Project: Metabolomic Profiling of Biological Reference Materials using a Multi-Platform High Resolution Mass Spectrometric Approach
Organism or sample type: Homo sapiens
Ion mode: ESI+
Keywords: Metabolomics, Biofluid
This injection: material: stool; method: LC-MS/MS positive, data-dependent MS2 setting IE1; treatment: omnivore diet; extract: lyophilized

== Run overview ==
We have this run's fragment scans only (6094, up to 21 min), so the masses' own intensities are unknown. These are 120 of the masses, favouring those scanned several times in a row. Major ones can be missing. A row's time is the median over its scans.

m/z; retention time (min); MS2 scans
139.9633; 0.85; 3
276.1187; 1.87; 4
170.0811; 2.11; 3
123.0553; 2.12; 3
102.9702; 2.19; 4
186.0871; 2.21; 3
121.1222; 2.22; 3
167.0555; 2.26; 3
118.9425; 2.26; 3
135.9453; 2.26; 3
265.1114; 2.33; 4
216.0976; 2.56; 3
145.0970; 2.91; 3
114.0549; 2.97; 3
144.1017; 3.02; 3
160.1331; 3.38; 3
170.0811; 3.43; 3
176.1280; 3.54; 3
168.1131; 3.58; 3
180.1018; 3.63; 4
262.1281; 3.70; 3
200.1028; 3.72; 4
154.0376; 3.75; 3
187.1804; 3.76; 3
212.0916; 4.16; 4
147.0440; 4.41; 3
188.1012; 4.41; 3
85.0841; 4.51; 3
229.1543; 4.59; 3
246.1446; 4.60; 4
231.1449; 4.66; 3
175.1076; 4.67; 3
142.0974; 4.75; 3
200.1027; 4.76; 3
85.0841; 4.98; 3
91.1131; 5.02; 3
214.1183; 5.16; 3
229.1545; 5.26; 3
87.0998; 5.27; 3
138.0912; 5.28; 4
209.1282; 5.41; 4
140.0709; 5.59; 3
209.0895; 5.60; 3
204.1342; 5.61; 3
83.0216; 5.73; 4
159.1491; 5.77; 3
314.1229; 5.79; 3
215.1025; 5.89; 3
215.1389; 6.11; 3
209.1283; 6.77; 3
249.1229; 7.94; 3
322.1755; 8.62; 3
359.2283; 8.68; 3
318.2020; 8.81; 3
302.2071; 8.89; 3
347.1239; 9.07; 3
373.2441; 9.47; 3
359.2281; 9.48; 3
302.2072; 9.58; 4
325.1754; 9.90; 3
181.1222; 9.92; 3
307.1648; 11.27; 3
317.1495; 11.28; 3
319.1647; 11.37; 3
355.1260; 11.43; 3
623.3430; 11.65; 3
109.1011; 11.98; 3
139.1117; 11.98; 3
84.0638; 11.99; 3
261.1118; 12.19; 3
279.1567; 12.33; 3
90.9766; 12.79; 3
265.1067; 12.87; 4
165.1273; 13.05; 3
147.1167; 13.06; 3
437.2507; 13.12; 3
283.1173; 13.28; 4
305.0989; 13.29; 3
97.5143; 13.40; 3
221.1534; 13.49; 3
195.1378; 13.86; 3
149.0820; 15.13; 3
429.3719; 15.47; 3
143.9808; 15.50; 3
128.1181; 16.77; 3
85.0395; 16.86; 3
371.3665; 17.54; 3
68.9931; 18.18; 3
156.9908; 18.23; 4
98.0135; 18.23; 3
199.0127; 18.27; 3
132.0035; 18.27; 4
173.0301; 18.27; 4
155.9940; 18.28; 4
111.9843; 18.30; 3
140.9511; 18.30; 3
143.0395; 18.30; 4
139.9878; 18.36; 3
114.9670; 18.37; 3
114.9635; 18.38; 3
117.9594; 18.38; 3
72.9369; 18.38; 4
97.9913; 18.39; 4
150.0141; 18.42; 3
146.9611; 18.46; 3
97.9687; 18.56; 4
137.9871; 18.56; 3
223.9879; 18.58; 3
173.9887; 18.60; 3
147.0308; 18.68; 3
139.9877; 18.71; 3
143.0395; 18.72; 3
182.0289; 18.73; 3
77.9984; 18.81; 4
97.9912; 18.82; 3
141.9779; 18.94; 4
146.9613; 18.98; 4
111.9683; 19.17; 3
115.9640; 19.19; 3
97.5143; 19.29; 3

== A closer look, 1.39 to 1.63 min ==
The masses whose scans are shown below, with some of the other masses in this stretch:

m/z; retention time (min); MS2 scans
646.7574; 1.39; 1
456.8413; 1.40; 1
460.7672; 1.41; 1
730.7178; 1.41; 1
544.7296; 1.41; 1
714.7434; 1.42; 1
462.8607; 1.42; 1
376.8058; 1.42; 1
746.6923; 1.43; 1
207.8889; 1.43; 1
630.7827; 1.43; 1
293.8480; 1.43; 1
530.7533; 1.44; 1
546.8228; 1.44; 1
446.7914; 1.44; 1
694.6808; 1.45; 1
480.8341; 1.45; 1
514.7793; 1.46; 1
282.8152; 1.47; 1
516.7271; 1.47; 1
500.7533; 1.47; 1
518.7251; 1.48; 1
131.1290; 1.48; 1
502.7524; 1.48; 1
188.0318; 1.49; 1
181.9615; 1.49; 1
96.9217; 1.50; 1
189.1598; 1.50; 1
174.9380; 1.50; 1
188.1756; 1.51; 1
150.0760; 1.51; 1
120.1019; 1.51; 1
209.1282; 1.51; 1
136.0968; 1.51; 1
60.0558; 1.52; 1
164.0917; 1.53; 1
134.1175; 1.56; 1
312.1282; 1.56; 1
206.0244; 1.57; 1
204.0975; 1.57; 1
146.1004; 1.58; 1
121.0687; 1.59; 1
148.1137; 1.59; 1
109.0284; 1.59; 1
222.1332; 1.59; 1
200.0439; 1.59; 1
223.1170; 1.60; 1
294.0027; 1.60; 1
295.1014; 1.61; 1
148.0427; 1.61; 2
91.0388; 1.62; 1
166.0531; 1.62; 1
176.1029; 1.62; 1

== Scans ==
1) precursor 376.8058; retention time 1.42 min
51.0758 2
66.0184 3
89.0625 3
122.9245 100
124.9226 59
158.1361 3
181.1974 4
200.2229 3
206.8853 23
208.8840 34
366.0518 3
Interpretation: Likely inorganic or metal-containing ion. Estimated probability 0.80.

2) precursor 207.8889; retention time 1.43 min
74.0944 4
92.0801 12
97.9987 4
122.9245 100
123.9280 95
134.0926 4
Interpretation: Likely inorganic or metal-containing ion. Estimated probability 0.80.

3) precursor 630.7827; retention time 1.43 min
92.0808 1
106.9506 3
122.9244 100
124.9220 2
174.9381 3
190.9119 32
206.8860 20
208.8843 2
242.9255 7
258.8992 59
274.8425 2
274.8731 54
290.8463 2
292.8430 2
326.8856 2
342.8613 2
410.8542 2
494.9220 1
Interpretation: Likely inorganic or metal-containing ion. Estimated probability 0.80.

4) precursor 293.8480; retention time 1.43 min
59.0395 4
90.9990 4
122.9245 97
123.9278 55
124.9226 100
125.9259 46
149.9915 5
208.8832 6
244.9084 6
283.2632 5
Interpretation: Likely inorganic or metal-containing ion. Estimated probability 0.80.

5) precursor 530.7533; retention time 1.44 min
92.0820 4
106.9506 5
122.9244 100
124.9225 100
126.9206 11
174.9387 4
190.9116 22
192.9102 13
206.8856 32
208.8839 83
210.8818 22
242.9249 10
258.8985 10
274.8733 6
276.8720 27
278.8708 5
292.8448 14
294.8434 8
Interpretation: Likely inorganic or metal-containing ion. Estimated probability 0.80.

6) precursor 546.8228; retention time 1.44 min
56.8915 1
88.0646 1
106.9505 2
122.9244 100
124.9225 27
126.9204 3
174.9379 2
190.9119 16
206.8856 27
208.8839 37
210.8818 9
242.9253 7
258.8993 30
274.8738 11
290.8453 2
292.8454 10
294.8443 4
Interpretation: Likely inorganic or metal-containing ion. Estimated probability 0.80.

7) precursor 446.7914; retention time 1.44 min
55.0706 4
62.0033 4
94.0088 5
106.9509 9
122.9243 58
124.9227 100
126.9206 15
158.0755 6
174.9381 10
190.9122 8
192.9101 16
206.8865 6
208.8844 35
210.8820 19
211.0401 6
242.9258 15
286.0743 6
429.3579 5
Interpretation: Likely inorganic or metal-containing ion. Estimated probability 0.80.

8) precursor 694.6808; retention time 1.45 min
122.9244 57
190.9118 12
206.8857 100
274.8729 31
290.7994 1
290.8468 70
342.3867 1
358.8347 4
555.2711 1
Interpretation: Likely inorganic or metal-containing ion. Estimated probability 0.80.

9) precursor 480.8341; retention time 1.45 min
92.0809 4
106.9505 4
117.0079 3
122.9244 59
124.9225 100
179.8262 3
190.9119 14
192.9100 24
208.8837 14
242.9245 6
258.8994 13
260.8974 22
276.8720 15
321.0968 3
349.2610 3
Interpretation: Likely inorganic or metal-containing ion. Estimated probability 0.80.

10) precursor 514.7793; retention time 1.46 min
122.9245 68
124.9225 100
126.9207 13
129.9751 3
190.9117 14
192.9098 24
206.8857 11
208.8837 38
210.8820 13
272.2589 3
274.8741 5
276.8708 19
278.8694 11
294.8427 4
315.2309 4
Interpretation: Likely inorganic or metal-containing ion. Estimated probability 0.80.

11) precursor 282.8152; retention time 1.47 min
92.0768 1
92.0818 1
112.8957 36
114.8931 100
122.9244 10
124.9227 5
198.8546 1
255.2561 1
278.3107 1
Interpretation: Likely inorganic or metal-containing ion. Estimated probability 0.80.

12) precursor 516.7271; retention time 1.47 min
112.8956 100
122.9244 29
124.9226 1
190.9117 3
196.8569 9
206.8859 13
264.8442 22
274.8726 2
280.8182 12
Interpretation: Likely inorganic or metal-containing ion. Estimated probability 0.80.

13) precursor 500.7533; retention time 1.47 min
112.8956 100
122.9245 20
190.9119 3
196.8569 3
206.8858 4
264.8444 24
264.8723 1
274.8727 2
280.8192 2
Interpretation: Likely inorganic or metal-containing ion. Estimated probability 0.80.

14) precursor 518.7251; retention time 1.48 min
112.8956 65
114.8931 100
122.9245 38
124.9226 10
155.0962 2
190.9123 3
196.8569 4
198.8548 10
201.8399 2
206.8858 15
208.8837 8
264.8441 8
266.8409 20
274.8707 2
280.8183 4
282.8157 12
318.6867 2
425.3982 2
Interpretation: Likely inorganic or metal-containing ion. Estimated probability 0.80.

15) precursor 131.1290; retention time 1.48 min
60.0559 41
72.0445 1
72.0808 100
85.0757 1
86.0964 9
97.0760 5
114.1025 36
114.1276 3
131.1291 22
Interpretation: [M+H]+ of C5H14N4; probably Agmatine, N=C(N)NCCCCN or a near isomer. Estimated probability 0.87.
Peak formulas, by exact mass: 72.0808 C4H10N+ (CH5N3 lost); 114.1025 C5H12N3+ (NH3 lost); 131.1291 C5H15N4+ (precursor)
Possible structures for C5H14N4 [M+H]+ (probability): Agmatine, N=C(N)NCCCCN: 0.47; not listed: 0.53

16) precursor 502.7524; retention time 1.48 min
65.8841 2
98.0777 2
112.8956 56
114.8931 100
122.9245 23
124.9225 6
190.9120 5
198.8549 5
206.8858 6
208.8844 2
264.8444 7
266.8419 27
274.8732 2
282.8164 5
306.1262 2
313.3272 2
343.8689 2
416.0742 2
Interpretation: Likely inorganic or metal-containing ion. Estimated probability 0.80.

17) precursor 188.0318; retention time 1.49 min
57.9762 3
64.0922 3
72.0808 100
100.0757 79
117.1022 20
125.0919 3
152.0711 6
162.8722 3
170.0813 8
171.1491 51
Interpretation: C5H11KNO4+; most likely C5H11NO4 as [M+K]+. No structure assigned. Another ion of the same compound would help confirm this. Estimated probability 0.76.

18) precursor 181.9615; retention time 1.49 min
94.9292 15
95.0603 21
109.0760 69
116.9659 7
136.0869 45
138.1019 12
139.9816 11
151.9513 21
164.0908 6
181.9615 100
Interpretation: Mass differences fit CH2O to 151.9513. No formula scored well. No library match.

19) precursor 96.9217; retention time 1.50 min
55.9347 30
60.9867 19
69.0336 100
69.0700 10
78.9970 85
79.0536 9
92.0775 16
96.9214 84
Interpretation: No formula scored well. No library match.

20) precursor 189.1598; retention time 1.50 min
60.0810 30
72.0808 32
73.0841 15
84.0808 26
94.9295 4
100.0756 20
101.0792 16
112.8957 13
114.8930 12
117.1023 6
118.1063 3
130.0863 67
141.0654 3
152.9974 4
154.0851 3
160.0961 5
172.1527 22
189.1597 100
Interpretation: The ion is C9H21N2O2+. Estimated probability 0.98. Class: Carboxylic acids and derivatives. This scan alone may not settle the call.
Peak formulas, by exact mass: 60.0810 C3H10N+; 72.0808 C4H10N+; 84.0808 C5H10N+; 100.0756 C5H10NO+ (C4H11NO lost); 117.1023 C5H13N2O+ (C4H8O lost); 130.0863 C6H12NO2+ (C3H9N lost); 189.1597 C9H21N2O2+ (precursor)

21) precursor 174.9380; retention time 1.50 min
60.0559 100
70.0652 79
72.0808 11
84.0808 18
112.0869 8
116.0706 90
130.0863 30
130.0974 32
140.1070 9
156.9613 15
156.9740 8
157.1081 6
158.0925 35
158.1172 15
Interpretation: No formula scored well. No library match.

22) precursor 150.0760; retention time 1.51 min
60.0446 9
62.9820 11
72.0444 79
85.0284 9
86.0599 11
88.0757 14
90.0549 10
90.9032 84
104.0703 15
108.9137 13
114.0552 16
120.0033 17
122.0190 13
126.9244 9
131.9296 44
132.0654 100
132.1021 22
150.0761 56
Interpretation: Comes out with scan 17, and the two masses fit one molecule, C5H11NO4, as [M+K]+ there and [M+H]+ here. That would make the ion C5H12NO4+.
Peak formulas, by exact mass: 60.0446 C2H6NO+ (C3H6O3 lost); 72.0444 C3H6NO+ (C2H6O3 lost); 85.0284 C4H5O2+; 86.0599 C4H8NO+ (CH2O2 + H2O lost); 88.0757 C4H10NO+ (CH2O3 lost); 90.0549 C3H8NO2+ (C2H4O2 lost); 104.0703 C4H10NO2+ (CH2O2 lost); 114.0552 C5H8NO2+ (2 H2O lost); 132.0654 C5H10NO3+ (H2O lost); 150.0761 C5H12NO4+ (precursor)

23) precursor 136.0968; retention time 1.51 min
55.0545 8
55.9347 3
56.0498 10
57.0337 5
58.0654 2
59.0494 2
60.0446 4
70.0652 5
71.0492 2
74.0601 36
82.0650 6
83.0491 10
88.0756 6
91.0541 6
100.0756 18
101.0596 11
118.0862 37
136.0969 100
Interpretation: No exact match. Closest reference: Fagomine, OCC1NCCC(O)C1O ([M+H]+ 148.0968), shifted by -12.0000 (-C). Ion C5H14NO3+, neutral C5H13NO3. The formula is firmer than the structure.
Peak formulas, by exact mass: 55.0545 C4H7+; 56.0498 C3H6N+; 57.0337 C3H5O+; 58.0654 C3H8N+ (C2H6O3 lost); 59.0494 C3H7O+ (C2H7NO2 lost); 60.0446 C2H6NO+ (C3H8O2 lost); 70.0652 C4H8N+; 71.0492 C4H7O+; 74.0601 C3H8NO+ (C2H6O2 lost); 82.0650 C5H8N+ (3 H2O lost); 83.0491 C5H7O+ (2 H2O + NH3 lost); 88.0756 C4H10NO+ (CH4O2 lost); 100.0756 C5H10NO+ (2 H2O lost); 101.0596 C5H9O2+ (H2O + NH3 lost); 118.0862 C5H12NO2+ (H2O lost); 136.0969 C5H14NO3+ (precursor)

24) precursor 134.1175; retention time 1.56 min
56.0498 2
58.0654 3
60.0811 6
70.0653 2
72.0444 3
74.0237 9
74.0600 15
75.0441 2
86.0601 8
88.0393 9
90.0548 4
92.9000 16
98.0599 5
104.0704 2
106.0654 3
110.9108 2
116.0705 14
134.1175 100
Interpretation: The ion is C6H16NO2+.

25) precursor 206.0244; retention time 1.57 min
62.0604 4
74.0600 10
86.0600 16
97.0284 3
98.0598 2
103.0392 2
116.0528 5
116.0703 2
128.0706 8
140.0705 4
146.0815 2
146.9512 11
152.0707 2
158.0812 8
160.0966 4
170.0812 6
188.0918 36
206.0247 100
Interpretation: Mass differences fit C3H9N to 146.9512. By mass alone: 103.0392 C4H7O3+, 86.0600 C4H8NO+, 74.0600 C3H8NO+. No formula scored well. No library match.

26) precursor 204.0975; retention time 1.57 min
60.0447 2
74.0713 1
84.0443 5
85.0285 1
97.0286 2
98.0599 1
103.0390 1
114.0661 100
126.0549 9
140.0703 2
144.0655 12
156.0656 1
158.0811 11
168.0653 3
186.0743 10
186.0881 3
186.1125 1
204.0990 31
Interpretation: C7H14N3O4+; most likely C7H13N3O4 as [M+H]+. No structure assigned. Estimated probability 0.79.
Peak formulas, by exact mass: 84.0443 C4H6NO+; 114.0661 C4H8N3O+ (C3H6O3 lost); 126.0549 C6H8NO2+ (CH6N2O2 lost); 144.0655 C6H10NO3+ (CH4N2O lost); 204.0990 C7H14N3O4+ (precursor)

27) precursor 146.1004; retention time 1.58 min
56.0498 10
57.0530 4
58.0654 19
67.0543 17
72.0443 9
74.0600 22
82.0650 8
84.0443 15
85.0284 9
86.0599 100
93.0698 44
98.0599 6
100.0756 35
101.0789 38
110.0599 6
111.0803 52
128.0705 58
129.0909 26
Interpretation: Tentative composition C6H13N2O2+. The selected precursor is its M+1 isotope peak. Estimated probability 0.72.

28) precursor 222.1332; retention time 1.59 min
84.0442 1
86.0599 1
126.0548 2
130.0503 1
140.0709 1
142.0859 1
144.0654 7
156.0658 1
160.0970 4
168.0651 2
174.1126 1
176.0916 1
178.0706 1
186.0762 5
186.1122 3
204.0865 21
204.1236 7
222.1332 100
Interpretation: Tentative composition C9H20NO5+. This spectrum alone may not be enough to confirm it.

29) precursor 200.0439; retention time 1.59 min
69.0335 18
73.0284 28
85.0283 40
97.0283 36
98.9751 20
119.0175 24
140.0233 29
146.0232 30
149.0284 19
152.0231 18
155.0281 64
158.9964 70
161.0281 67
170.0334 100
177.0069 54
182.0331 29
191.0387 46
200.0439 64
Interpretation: Mass differences fit H2O to 182.0331, CH2O to 170.0334, C2H4O2 to 140.0233. By mass alone: 97.0283 C5H5O2+, 69.0335 C4H5O+. No formula scored well. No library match.

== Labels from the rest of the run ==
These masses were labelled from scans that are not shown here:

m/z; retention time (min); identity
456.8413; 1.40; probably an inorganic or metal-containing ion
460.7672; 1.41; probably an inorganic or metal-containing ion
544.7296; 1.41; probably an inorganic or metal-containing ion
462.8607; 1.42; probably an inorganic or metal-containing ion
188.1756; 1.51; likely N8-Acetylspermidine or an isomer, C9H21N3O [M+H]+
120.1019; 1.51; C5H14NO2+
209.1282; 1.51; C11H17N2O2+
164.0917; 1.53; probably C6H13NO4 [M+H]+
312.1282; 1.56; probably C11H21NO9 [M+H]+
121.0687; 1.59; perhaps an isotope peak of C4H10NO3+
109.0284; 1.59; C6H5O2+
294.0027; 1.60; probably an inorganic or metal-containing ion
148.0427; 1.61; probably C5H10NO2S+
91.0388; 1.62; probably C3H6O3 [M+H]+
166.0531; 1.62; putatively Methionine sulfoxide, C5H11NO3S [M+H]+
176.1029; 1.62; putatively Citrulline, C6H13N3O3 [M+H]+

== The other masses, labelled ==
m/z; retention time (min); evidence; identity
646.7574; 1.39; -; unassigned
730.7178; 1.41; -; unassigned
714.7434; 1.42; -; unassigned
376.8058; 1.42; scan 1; probably an inorganic or metal-containing ion
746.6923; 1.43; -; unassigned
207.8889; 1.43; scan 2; probably an inorganic or metal-containing ion
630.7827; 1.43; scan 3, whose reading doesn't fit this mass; unassigned
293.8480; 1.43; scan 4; probably an inorganic or metal-containing ion
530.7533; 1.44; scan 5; probably an inorganic or metal-containing ion
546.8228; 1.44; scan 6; probably an inorganic or metal-containing ion
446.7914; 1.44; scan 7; probably an inorganic or metal-containing ion
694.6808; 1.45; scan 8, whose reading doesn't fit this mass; unassigned
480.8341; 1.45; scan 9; probably an inorganic or metal-containing ion
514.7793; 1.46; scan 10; probably an inorganic or metal-containing ion
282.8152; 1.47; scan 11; probably an inorganic or metal-containing ion
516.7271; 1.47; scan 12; probably an inorganic or metal-containing ion
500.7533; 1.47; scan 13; probably an inorganic or metal-containing ion
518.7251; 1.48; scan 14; probably an inorganic or metal-containing ion
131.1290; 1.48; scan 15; likely Agmatine or an isomer, C5H14N4 [M+H]+
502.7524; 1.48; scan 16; probably an inorganic or metal-containing ion
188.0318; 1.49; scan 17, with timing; probably [M+K]+ of the molecule that gives 150.0760 (C5H11NO4)
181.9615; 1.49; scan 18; unassigned
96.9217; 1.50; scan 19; unassigned
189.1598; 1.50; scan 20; probably C9H21N2O2+
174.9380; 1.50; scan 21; unassigned
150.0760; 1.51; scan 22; probably C5H11NO4 [M+H]+
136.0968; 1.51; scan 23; probably C5H13NO3 [M+H]+
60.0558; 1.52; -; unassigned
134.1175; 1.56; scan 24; probably C6H16NO2+
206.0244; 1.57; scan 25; unassigned
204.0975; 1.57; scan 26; probably C7H13N3O4 [M+H]+
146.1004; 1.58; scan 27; perhaps an isotope peak of C6H13N2O2+
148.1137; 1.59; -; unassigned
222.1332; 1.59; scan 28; tentatively C9H20NO5+
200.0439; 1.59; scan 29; unassigned
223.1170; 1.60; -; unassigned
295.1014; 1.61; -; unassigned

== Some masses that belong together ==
- At 1.51 min, 2 masses probably come from one molecule, C5H11NO4: 150.0760 [M+H]+ and 188.0318 [M+K]+.